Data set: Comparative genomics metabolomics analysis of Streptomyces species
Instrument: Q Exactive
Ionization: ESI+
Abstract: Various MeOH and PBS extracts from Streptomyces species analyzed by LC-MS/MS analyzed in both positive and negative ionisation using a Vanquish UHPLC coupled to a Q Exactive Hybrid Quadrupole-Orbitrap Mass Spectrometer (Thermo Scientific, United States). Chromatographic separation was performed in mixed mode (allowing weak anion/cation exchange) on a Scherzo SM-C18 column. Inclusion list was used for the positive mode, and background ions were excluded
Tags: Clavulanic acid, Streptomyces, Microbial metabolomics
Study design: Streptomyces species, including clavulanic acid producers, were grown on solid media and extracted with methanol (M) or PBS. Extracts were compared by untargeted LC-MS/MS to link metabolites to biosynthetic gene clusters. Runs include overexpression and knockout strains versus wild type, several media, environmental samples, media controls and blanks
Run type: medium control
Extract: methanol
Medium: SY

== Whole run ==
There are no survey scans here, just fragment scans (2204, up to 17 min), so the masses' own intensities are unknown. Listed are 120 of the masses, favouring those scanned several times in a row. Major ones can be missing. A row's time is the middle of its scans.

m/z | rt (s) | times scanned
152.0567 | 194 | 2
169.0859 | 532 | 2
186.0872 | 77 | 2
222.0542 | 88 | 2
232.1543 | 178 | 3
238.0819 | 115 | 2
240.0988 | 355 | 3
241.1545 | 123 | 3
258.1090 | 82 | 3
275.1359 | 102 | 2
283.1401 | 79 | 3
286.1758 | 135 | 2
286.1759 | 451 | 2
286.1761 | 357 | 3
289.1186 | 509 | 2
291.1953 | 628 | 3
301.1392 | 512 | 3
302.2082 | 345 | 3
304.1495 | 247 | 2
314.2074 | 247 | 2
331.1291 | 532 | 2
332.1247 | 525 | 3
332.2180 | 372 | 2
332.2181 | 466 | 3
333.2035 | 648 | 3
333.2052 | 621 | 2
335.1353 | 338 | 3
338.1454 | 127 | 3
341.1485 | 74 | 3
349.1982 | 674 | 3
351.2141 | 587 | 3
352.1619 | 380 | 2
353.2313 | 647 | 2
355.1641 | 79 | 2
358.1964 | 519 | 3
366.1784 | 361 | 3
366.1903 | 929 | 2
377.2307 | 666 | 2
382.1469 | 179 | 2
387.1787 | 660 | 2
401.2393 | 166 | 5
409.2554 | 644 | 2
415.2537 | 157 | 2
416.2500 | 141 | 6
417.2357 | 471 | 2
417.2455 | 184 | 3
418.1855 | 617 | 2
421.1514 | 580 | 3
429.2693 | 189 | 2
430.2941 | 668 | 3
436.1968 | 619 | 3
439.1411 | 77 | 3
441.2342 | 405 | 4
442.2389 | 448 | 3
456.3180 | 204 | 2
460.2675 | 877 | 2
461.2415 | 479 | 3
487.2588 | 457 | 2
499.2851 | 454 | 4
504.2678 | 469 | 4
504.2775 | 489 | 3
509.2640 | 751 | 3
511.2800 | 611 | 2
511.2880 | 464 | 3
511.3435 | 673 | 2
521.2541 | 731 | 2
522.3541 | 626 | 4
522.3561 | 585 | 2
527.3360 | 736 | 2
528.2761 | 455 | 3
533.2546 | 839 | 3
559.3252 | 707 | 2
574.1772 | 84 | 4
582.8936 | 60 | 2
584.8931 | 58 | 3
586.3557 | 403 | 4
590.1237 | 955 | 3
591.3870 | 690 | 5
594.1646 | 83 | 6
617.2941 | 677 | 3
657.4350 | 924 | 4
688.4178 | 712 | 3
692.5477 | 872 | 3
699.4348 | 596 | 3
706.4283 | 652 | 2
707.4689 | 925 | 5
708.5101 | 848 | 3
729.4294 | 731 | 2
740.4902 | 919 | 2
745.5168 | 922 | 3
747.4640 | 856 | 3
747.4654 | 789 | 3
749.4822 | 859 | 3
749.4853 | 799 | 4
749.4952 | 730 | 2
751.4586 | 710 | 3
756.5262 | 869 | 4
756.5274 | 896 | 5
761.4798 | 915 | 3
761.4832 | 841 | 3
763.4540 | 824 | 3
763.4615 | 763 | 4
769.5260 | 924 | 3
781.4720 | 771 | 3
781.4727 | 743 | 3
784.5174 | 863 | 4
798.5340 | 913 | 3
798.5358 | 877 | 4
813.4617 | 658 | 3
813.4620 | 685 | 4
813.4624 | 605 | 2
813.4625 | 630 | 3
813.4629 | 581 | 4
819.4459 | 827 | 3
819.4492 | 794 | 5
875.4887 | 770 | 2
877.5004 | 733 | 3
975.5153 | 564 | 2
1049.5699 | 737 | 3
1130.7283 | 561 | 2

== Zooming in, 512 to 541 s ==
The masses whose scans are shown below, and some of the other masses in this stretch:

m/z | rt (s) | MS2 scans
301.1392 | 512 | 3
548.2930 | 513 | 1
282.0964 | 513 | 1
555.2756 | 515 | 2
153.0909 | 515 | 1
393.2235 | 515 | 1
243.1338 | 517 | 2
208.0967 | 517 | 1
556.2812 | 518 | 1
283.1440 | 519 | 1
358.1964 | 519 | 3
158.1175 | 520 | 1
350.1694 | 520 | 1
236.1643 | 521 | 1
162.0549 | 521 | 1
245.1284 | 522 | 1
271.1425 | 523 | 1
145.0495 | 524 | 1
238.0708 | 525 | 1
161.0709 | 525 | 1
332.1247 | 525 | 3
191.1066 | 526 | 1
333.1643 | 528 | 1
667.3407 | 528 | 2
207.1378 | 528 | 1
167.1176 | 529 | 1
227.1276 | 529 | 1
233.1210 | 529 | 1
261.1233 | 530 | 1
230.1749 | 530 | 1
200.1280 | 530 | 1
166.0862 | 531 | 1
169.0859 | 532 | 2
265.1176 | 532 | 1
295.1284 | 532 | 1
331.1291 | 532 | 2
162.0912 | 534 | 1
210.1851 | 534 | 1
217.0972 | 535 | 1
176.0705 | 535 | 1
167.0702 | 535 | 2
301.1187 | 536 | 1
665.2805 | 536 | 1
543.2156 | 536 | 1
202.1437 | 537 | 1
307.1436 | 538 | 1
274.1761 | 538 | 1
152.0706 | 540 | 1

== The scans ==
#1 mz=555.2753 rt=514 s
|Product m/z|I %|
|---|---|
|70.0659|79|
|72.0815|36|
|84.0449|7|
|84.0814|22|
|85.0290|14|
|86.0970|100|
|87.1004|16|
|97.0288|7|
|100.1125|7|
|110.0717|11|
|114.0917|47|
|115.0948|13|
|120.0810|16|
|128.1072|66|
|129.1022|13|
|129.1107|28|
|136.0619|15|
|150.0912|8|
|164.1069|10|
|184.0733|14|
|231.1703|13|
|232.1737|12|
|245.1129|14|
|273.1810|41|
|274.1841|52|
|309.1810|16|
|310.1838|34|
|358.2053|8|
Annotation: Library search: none. No formula scored well. Mass differences fit C12H20O10 to 231.1703. Fragments with one fitting formula: 136.0619 C5H6N5+, 129.1022 C6H13N2O+, 128.1072 C7H14NO+, 120.0810 C8H10N+, 114.0917 C6H12NO+, 110.0717 C5H8N3+, 100.1125 C6H14N+, 97.0288 C5H5O2+, 86.0970 C5H12N+, 85.0290 C4H5O2+, 84.0814 C5H10N+, 84.0449 C4H6NO+, 72.0815 C4H10N+, 70.0659 C4H8N+. Often a marker: 120.0810 (phenylalanine immonium), 84.0814 (lysine or pipecolate immonium), 70.0659 (proline immonium); isomers are possible.

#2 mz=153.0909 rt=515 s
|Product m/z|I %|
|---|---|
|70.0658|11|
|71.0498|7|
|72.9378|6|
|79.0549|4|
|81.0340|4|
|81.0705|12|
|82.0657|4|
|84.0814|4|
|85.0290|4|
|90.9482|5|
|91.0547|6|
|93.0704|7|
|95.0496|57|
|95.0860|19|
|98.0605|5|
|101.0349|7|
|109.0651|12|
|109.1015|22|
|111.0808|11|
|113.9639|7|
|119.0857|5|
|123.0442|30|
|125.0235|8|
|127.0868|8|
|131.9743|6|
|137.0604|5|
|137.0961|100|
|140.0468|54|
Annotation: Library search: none. No formula scored well. Mass differences fit C2H2O to 111.0808, CO2 to 109.1015. Fragments with one fitting formula: 137.0961 C9H13O+, 123.0442 C7H7O2+, 119.0857 C9H11+, 111.0808 C7H11O+, 109.1015 C8H13+, 109.0651 C7H9O+, 95.0860 C7H11+, 95.0496 C6H7O+, 93.0704 C7H9+, 91.0547 C7H7+, 81.0705 C6H9+, 71.0498 C4H7O+.

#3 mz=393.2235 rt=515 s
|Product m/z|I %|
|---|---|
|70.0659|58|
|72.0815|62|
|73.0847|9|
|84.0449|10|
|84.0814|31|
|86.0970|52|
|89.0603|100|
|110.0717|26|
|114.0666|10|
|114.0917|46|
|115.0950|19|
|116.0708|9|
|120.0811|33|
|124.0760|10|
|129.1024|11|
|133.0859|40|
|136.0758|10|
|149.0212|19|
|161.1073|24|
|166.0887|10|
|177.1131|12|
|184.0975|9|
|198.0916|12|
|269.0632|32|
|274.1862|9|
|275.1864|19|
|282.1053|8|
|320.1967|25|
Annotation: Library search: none. No formula scored well. Fragments with one fitting formula: 161.1073 C10H13N2+, 136.0758 C8H10NO+, 133.0859 C6H13O3+, 129.1024 C6H13N2O+, 124.0760 C7H10NO+, 120.0811 C8H10N+, 116.0708 C5H10NO2+, 114.0917 C6H12NO+, 114.0666 C4H8N3O+, 110.0717 C5H8N3+, 89.0603 C4H9O2+, 86.0970 C5H12N+, 84.0814 C5H10N+, 84.0449 C4H6NO+, 72.0815 C4H10N+, 70.0659 C4H8N+. Often a marker: 133.0859 (polyethylene glycol unit), 120.0811 (phenylalanine immonium), 110.0717 (histidine immonium); isomers are possible.

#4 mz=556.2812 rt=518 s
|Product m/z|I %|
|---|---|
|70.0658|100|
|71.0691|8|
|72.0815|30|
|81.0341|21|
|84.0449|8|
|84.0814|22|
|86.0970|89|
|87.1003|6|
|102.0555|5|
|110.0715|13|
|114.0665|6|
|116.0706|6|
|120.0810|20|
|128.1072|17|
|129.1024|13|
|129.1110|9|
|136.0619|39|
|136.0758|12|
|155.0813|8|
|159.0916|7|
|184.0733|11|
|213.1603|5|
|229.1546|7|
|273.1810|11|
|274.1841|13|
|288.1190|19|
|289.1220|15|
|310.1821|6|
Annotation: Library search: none. No formula scored well. Fragments with one fitting formula: 159.0916 C10H11N2+, 136.0758 C8H10NO+, 136.0619 C5H6N5+, 129.1024 C6H13N2O+, 128.1072 C7H14NO+, 120.0810 C8H10N+, 116.0706 C5H10NO2+, 114.0665 C4H8N3O+, 110.0715 C5H8N3+, 102.0555 C4H8NO2+, 86.0970 C5H12N+, 84.0814 C5H10N+, 84.0449 C4H6NO+, 81.0341 C5H5O+, 72.0815 C4H10N+, 70.0658 C4H8N+. Often a marker: 136.0619 (protonated adenine), 120.0810 (phenylalanine immonium), 84.0814 (lysine or pipecolate immonium); isomers are possible.

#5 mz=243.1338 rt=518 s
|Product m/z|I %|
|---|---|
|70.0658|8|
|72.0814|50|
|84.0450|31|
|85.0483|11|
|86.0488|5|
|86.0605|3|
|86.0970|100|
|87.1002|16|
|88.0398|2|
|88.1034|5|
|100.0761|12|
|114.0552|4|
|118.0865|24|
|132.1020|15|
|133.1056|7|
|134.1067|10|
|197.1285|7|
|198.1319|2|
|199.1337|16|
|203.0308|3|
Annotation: C11H19N2O4+; most likely C11H18N2O4 as [M+H]+. No structure assigned. (p = 0.84).
Fragment ions:
  70.0658 C4H8N+
  72.0814 C4H10N+
  84.0450 C4H6NO+
  86.0970 C5H12N+
  100.0761 C5H10NO+
  118.0865 C5H12NO2+
  132.1020 C6H14NO2+
  197.1285 C10H17N2O2+ (CH2O2 lost)

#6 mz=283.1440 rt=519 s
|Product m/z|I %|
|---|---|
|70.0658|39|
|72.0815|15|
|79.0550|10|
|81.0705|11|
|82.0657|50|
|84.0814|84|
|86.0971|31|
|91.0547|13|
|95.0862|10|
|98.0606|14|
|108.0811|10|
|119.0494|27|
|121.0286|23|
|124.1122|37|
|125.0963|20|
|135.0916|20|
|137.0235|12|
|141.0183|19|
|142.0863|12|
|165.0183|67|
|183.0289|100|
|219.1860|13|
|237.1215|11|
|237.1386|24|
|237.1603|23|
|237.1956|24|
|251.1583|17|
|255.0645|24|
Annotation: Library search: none. No formula scored well. Mass differences fit CH2O2 to 237.1386. Fragments with one fitting formula: 135.0916 C8H11N2+, 125.0963 C8H13O+, 124.1122 C8H14N+, 108.0811 C7H10N+, 98.0606 C5H8NO+, 95.0862 C7H11+, 91.0547 C7H7+, 86.0971 C5H12N+, 84.0814 C5H10N+, 82.0657 C5H8N+, 81.0705 C6H9+, 79.0550 C6H7+, 72.0815 C4H10N+, 70.0658 C4H8N+. Often a marker: 86.0971 (leucine or isoleucine immonium), 84.0814 (lysine or pipecolate immonium), 70.0658 (proline immonium); isomers are possible.

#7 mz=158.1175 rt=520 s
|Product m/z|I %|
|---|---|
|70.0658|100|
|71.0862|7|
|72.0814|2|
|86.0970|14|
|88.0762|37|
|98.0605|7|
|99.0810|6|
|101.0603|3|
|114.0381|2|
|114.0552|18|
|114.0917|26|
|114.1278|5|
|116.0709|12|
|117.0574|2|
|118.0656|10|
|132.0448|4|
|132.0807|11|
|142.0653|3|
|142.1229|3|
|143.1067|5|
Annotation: C8H16NO2+; most likely C8H15NO2 as [M+H]+. No structure assigned. (p = 0.84).
Fragment ions:
  70.0658 C4H8N+ (C4H8O2 lost)
  71.0862 C5H11+ (C3H5NO2 lost)
  86.0970 C5H12N+ (C3H4O2 lost)
  88.0762 C4H10NO+ (C4H6O lost)
  98.0605 C5H8NO+ (C3H8O lost)
  99.0810 C6H11O+ (C2H5NO lost)
  114.0552 C5H8NO2+ (C3H8 lost)
  114.0917 C6H12NO+ (C2H4O lost)
  114.1278 C7H16N+ (CO2 lost)
  116.0709 C5H10NO2+ (C3H6 lost)

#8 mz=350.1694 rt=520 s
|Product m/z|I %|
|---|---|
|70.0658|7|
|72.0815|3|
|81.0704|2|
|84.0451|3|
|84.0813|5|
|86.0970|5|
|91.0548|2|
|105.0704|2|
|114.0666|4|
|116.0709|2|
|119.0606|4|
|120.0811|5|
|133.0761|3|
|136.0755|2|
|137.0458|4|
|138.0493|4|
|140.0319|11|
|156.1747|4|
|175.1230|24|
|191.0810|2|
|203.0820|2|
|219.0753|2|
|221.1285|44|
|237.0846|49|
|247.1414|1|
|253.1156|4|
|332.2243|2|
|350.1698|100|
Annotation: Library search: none. No formula scored well. Mass differences fit C5H7NO3 to 221.1285. Fragments with one fitting formula: 156.1747 C10H22N+, 137.0458 C5H5N4O+, 133.0761 C8H9N2+, 120.0811 C8H10N+, 119.0606 C7H7N2+, 114.0666 C4H8N3O+, 86.0970 C5H12N+, 84.0813 C5H10N+, 84.0451 C4H6NO+, 72.0815 C4H10N+, 70.0658 C4H8N+.

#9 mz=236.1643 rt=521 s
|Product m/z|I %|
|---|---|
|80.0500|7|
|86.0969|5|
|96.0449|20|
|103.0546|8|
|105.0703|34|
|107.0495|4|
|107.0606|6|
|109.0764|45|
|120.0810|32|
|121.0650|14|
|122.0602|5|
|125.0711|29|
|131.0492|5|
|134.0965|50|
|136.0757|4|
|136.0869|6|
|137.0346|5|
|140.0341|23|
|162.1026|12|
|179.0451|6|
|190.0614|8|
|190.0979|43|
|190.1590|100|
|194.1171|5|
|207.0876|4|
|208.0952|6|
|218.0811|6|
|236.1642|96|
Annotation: Likely 2-(pentylamino)-3-phenylpropanoic acid, CCCCCNC(Cc1ccccc1)C(=O)O (C14H21NO2, [M+H]+). (p = 0.71). Class: Carboxylic acids and derivatives.
Possible structures for C14H21NO2 [M+H]+ (probability):
  0.71 2-(pentylamino)-3-phenylpropanoic acid, CCCCCNC(Cc1ccccc1)C(=O)O
  0.05 2-(3-methylbutylamino)-3-phenylpropanoic acid, CC(C)CCNC(Cc1ccccc1)C(=O)O
  0.24 none of these
Fragment ions:
  80.0500 C5H6N+
  86.0969 C5H12N+
  96.0449 C5H6NO+
  103.0546 C8H7+
  105.0703 C8H9+
  107.0495 C7H7O+
  120.0810 C8H10N+ phenylalanine immonium
  121.0650 C8H9O+
  122.0602 C7H8NO+
  134.0965 C9H12N+
  136.0757 C8H10NO+
  190.1590 C13H20N+ (CH2O2 lost)
  194.1171 C11H16NO2+ (C3H6 lost)
  236.1642 C14H22NO2+ (precursor)

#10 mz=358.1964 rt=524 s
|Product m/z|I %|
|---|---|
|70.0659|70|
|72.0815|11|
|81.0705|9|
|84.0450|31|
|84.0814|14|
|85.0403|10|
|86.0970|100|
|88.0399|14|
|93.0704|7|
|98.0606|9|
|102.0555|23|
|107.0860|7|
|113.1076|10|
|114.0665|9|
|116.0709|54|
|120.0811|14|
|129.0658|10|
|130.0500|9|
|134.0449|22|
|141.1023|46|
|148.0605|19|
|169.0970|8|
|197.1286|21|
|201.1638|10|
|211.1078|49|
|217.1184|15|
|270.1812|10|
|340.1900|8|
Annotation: C16H28N3O6+; most likely C16H27N3O6 as [M+H]+. No structure assigned. (p = 0.96). Class: Carboxylic acids and derivatives.
Fragment ions:
  70.0659 C4H8N+
  72.0815 C4H10N+
  81.0705 C6H9+
  84.0450 C4H6NO+
  84.0814 C5H10N+
  85.0403 C3H5N2O+
  86.0970 C5H12N+
  88.0399 C3H6NO2+
  93.0704 C7H9+
  98.0606 C5H8NO+
  102.0555 C4H8NO2+
  107.0860 C8H11+
  113.1076 C6H13N2+
  114.0665 C4H8N3O+
  116.0709 C5H10NO2+
  120.0811 C8H10N+
  129.0658 C5H9N2O2+
  130.0500 C5H8NO3+
  134.0449 C4H8NO4+
  141.1023 C7H13N2O+
  148.0605 C5H10NO4+
  169.0970 C8H13N2O2+
  197.1286 C10H17N2O2+
  201.1638 C15H21+
  211.1078 C10H15N2O3+
  217.1184 C9H17N2O4+
  270.1812 C13H24N3O3+ (C3H4O3 lost)

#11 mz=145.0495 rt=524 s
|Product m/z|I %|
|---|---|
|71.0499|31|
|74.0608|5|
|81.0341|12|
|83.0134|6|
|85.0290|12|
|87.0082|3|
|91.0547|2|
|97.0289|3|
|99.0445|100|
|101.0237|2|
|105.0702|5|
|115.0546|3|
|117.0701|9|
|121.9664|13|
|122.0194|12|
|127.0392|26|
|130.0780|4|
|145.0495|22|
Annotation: The ion is C6H9O4+. (p = 1.00).
Fragment ions:
  71.0499 C4H7O+ (C2H2O3 lost)
  81.0341 C5H5O+ (CH2O2 + H2O lost)
  83.0134 C4H3O2+ (C2H6O2 lost)
  85.0290 C4H5O2+ (C2H4O2 lost)
  99.0445 C5H7O2+ (CH2O2 lost)
  127.0392 C6H7O3+ (H2O lost)
  145.0495 C6H9O4+ (precursor)

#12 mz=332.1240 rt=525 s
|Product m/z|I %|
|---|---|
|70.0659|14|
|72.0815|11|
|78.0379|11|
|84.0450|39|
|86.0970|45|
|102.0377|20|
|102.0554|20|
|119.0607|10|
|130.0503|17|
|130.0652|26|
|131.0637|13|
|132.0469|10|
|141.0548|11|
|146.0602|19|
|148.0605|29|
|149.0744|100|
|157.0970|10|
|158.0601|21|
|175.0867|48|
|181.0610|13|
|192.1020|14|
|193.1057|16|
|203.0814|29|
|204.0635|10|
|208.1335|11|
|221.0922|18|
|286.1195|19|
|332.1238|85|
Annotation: C16H18N3O5+; most likely C16H17N3O5 as [M+H]+. No structure assigned. This scan alone may not settle the call. (p = 0.72).
Fragment ions:
  70.0659 C4H8N+
  72.0815 C4H10N+
  84.0450 C4H6NO+
  86.0970 C5H12N+
  102.0554 C4H8NO2+
  119.0607 C7H7N2+
  130.0503 C5H8NO3+
  130.0652 C9H8N+
  141.0548 C7H9O3+
  146.0602 C9H8NO+
  148.0605 C5H10NO4+
  157.0970 C7H13N2O2+
  158.0601 C10H8NO+
  175.0867 C10H11N2O+
  181.0610 C8H9N2O3+
  192.1020 C11H14NO2+
  203.0814 C11H11N2O2+
  221.0922 C11H13N2O3+
  286.1195 C15H16N3O3+ (CH2O2 lost)
  332.1238 C16H18N3O5+ (precursor)

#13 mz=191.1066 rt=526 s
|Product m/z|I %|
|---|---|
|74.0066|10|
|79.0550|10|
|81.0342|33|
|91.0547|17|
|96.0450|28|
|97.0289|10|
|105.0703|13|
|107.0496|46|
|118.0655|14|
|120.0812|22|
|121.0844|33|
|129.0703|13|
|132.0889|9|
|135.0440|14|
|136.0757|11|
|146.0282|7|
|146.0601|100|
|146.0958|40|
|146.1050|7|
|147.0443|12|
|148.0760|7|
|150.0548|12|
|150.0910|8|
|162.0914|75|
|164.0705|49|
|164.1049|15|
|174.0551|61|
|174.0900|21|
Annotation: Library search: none. No formula scored well. Mass differences fit C4H8 to 135.0440. Fragments with one fitting formula: 136.0757 C8H10NO+, 129.0703 C10H9+, 120.0812 C8H10N+, 118.0655 C8H8N+, 107.0496 C7H7O+, 105.0703 C8H9+, 97.0289 C5H5O2+, 91.0547 C7H7+, 81.0342 C5H5O+, 79.0550 C6H7+. Often a marker: 120.0812 (phenylalanine immonium), 91.0547 (benzyl or tropylium); isomers are possible.

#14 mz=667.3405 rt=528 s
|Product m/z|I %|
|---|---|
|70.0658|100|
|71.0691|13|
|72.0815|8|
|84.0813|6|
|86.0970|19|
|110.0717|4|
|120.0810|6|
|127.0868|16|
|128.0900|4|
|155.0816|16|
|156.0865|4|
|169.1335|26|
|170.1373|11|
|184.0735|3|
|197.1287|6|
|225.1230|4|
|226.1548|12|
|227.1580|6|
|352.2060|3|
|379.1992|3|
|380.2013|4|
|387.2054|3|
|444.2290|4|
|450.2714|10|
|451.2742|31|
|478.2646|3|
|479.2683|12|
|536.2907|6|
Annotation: Ion formula probably C29H47N8O10+. (p = 0.76).
Fragment ions:
  70.0658 C4H8N+
  72.0815 C4H10N+
  84.0813 C5H10N+
  86.0970 C5H12N+
  110.0717 C5H8N3+
  120.0810 C8H10N+
  127.0868 C6H11N2O+
  155.0816 C7H11N2O2+
  169.1335 C9H17N2O+
  197.1287 C10H17N2O2+
  225.1230 C11H17N2O3+
  226.1548 C11H20N3O2+

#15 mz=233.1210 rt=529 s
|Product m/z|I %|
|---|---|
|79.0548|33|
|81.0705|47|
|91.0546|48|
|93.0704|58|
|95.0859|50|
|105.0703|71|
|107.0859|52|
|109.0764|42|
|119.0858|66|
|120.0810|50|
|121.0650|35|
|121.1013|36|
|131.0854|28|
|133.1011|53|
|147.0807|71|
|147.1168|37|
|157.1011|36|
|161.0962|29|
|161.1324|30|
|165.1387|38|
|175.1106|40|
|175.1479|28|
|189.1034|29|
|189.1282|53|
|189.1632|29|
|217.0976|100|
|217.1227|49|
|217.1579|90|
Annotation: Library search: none. No formula scored well. Fragments with one fitting formula: 95.0859 C7H11+, 81.0705 C6H9+.

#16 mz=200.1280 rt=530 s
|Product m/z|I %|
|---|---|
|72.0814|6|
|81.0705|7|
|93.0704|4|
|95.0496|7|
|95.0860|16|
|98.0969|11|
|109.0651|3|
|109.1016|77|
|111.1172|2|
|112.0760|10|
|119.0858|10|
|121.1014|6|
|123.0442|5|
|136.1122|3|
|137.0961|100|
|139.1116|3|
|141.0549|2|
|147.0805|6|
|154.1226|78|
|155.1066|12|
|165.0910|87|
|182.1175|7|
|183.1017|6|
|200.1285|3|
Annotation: C10H18NO3+; most likely C10H17NO3 as [M+H]+. No structure assigned. (p = 0.85).
Fragment ions:
  72.0814 C4H10N+
  81.0705 C6H9+
  95.0496 C6H7O+
  95.0860 C7H11+
  98.0969 C6H12N+
  109.1016 C8H13+ (C2H5NO3 lost)
  112.0760 C6H10NO+ (C4H8O2 lost)
  119.0858 C9H11+
  121.1014 C9H13+ (CH5NO3 lost)
  123.0442 C7H7O2+
  137.0961 C9H13O+ (CH5NO2 lost)
  147.0805 C10H11O+ (2 H2O + NH3 lost)
  154.1226 C9H16NO+ (CH2O2 lost)
  155.1066 C9H15O2+ (CH3NO lost)
  165.0910 C10H13O2+ (H2O + NH3 lost)
  182.1175 C10H16NO2+ (H2O lost)
  183.1017 C10H15O3+ (NH3 lost)
  200.1285 C10H18NO3+ (precursor)

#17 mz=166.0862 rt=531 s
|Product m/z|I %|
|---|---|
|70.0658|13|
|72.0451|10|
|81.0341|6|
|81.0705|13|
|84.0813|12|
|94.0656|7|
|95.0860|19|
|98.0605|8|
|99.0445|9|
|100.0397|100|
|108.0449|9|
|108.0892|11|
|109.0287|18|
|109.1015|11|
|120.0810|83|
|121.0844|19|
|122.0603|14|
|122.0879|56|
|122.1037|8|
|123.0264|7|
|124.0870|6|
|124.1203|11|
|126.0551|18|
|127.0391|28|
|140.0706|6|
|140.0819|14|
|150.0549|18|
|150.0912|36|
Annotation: C9H12NO2+; most likely C9H11NO2 as [M+H]+. No structure assigned. (p = 0.90).
Fragment ions:
  70.0658 C4H8N+ (C5H4O2 lost)
  72.0451 C3H6NO+ (C6H6O lost)
  81.0341 C5H5O+ (C4H7NO lost)
  81.0705 C6H9+ (C3H3NO2 lost)
  84.0813 C5H10N+ (C4H2O2 lost)
  94.0656 C6H8N+ (C3H4O2 lost)
  95.0860 C7H11+ (C2HNO2 lost)
  98.0605 C5H8NO+ (C4H4O lost)
  99.0445 C5H7O2+ (C4H5N lost)
  100.0397 C4H6NO2+ (C5H6 lost)
  108.0449 C6H6NO+ (C3H6O lost)
  109.0287 C6H5O2+ (C3H7N lost)
  120.0810 C8H10N+ (CH2O2 lost)
  122.0603 C7H8NO+ (C2H4O lost)
  126.0551 C6H8NO2+ (C3H4 lost)
  140.0706 C7H10NO2+ (C2H2 lost)
  150.0549 C8H8NO2+ (CH4 lost)

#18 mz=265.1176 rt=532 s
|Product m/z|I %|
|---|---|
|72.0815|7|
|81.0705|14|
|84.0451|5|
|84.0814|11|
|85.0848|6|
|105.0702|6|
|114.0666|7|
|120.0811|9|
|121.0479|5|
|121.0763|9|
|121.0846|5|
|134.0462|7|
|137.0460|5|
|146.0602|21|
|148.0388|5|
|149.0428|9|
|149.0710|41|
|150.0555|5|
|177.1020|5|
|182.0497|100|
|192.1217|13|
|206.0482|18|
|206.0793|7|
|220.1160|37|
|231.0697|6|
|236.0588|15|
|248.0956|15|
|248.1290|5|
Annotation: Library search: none. No formula scored well. Fragments with one fitting formula: 134.0462 C5H4N5+, 121.0763 C7H9N2+, 120.0811 C8H10N+, 114.0666 C4H8N3O+, 105.0702 C8H9+, 84.0814 C5H10N+, 81.0705 C6H9+, 72.0815 C4H10N+.

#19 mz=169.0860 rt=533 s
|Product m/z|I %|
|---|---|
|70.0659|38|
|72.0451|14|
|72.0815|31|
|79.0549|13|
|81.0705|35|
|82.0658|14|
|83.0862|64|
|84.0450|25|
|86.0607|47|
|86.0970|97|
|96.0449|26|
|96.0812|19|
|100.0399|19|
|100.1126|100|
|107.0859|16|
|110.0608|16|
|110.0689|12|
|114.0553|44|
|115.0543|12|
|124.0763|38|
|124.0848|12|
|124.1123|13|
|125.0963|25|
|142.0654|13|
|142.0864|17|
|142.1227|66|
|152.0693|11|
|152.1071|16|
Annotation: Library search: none. No formula scored well. Mass differences fit CO2 to 125.0963, 3 H2O to 115.0543, C3H2O3 to 83.0862. Fragments with one fitting formula: 125.0963 C8H13O+, 124.0763 C7H10NO+, 114.0553 C5H8NO2+, 110.0608 C6H8NO+, 107.0859 C8H11+, 100.0399 C4H6NO2+, 96.0812 C6H10N+, 96.0449 C5H6NO+, 83.0862 C6H11+, 81.0705 C6H9+, 79.0549 C6H7+.

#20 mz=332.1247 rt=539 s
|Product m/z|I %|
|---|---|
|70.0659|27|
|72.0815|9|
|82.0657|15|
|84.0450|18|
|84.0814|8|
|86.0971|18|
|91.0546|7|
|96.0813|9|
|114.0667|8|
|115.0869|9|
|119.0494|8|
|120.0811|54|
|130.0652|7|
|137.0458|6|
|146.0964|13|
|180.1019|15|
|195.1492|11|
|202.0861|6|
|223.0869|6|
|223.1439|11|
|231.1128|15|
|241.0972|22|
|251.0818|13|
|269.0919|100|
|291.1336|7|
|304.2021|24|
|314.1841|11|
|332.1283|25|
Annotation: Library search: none. Ranked ion formulas (unconfirmed): C16H18N3O5+ 0.80. The first would be C16H17N3O5 as [M+H]+. If C16H18N3O5+: fragment formulas: 269.0919 C15H13N2O3+, 251.0818 C15H11N2O2+, 241.0972 C14H13N2O2+, 231.1128 C13H15N2O2+, 223.0869 C14H11N2O+, 202.0861 C12H12NO2+, 180.1019 C10H14NO2+, 146.0964 C10H12N+, 130.0652 C9H8N+, 120.0811 C8H10N+, 119.0494 C8H7O+, 115.0869 C5H11N2O+, 114.0667 C4H8N3O+, 96.0813 C6H10N+, 91.0546 C7H7+, 86.0971 C5H12N+, 84.0814 C5H10N+, 84.0450 C4H6NO+, 82.0657 C5H8N+, 72.0815 C4H10N+, 70.0659 C4H8N+.

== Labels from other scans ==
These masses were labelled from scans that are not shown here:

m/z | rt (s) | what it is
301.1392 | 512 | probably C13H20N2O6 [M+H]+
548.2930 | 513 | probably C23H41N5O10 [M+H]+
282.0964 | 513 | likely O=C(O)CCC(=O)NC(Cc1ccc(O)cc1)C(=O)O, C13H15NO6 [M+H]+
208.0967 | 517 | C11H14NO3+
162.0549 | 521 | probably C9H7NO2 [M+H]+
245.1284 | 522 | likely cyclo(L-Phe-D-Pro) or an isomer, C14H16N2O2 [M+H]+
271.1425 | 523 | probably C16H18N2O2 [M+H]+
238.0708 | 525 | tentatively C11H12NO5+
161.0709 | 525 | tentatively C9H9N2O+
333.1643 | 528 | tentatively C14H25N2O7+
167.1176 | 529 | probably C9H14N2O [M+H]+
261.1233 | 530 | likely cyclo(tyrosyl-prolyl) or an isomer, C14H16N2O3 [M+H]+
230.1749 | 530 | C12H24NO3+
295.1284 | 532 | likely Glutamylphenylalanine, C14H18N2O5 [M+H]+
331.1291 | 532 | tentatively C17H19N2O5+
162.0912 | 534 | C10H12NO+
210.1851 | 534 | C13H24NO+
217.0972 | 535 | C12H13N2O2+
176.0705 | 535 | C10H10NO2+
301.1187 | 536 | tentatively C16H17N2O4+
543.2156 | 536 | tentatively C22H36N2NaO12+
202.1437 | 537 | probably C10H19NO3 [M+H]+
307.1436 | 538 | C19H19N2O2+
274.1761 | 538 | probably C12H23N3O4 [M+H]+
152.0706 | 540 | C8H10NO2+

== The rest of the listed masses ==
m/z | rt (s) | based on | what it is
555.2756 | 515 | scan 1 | unknown
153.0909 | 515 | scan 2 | unknown
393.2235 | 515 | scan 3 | unknown
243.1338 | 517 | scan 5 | probably C11H18N2O4 [M+H]+
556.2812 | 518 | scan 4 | unknown
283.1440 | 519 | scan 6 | unknown
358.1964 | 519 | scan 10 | probably C16H27N3O6 [M+H]+
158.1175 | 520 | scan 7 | probably C8H15NO2 [M+H]+
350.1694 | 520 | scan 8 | unknown
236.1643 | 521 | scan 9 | likely 2-(pentylamino)-3-phenylpropanoic acid, C14H21NO2 [M+H]+
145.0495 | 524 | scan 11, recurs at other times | C6H9O4+ (perhaps background, or a peak's tail)
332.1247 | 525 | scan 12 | probably C16H17N3O5 [M+H]+
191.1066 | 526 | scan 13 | unknown
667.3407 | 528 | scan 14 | tentatively C29H47N8O10+
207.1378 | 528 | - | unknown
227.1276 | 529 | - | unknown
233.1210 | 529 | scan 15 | unknown
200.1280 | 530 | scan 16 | probably C10H17NO3 [M+H]+
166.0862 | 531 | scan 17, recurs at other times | probably C9H11NO2 [M+H]+ (perhaps background, or a peak's tail)
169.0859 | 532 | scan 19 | unknown
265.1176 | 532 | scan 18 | unknown
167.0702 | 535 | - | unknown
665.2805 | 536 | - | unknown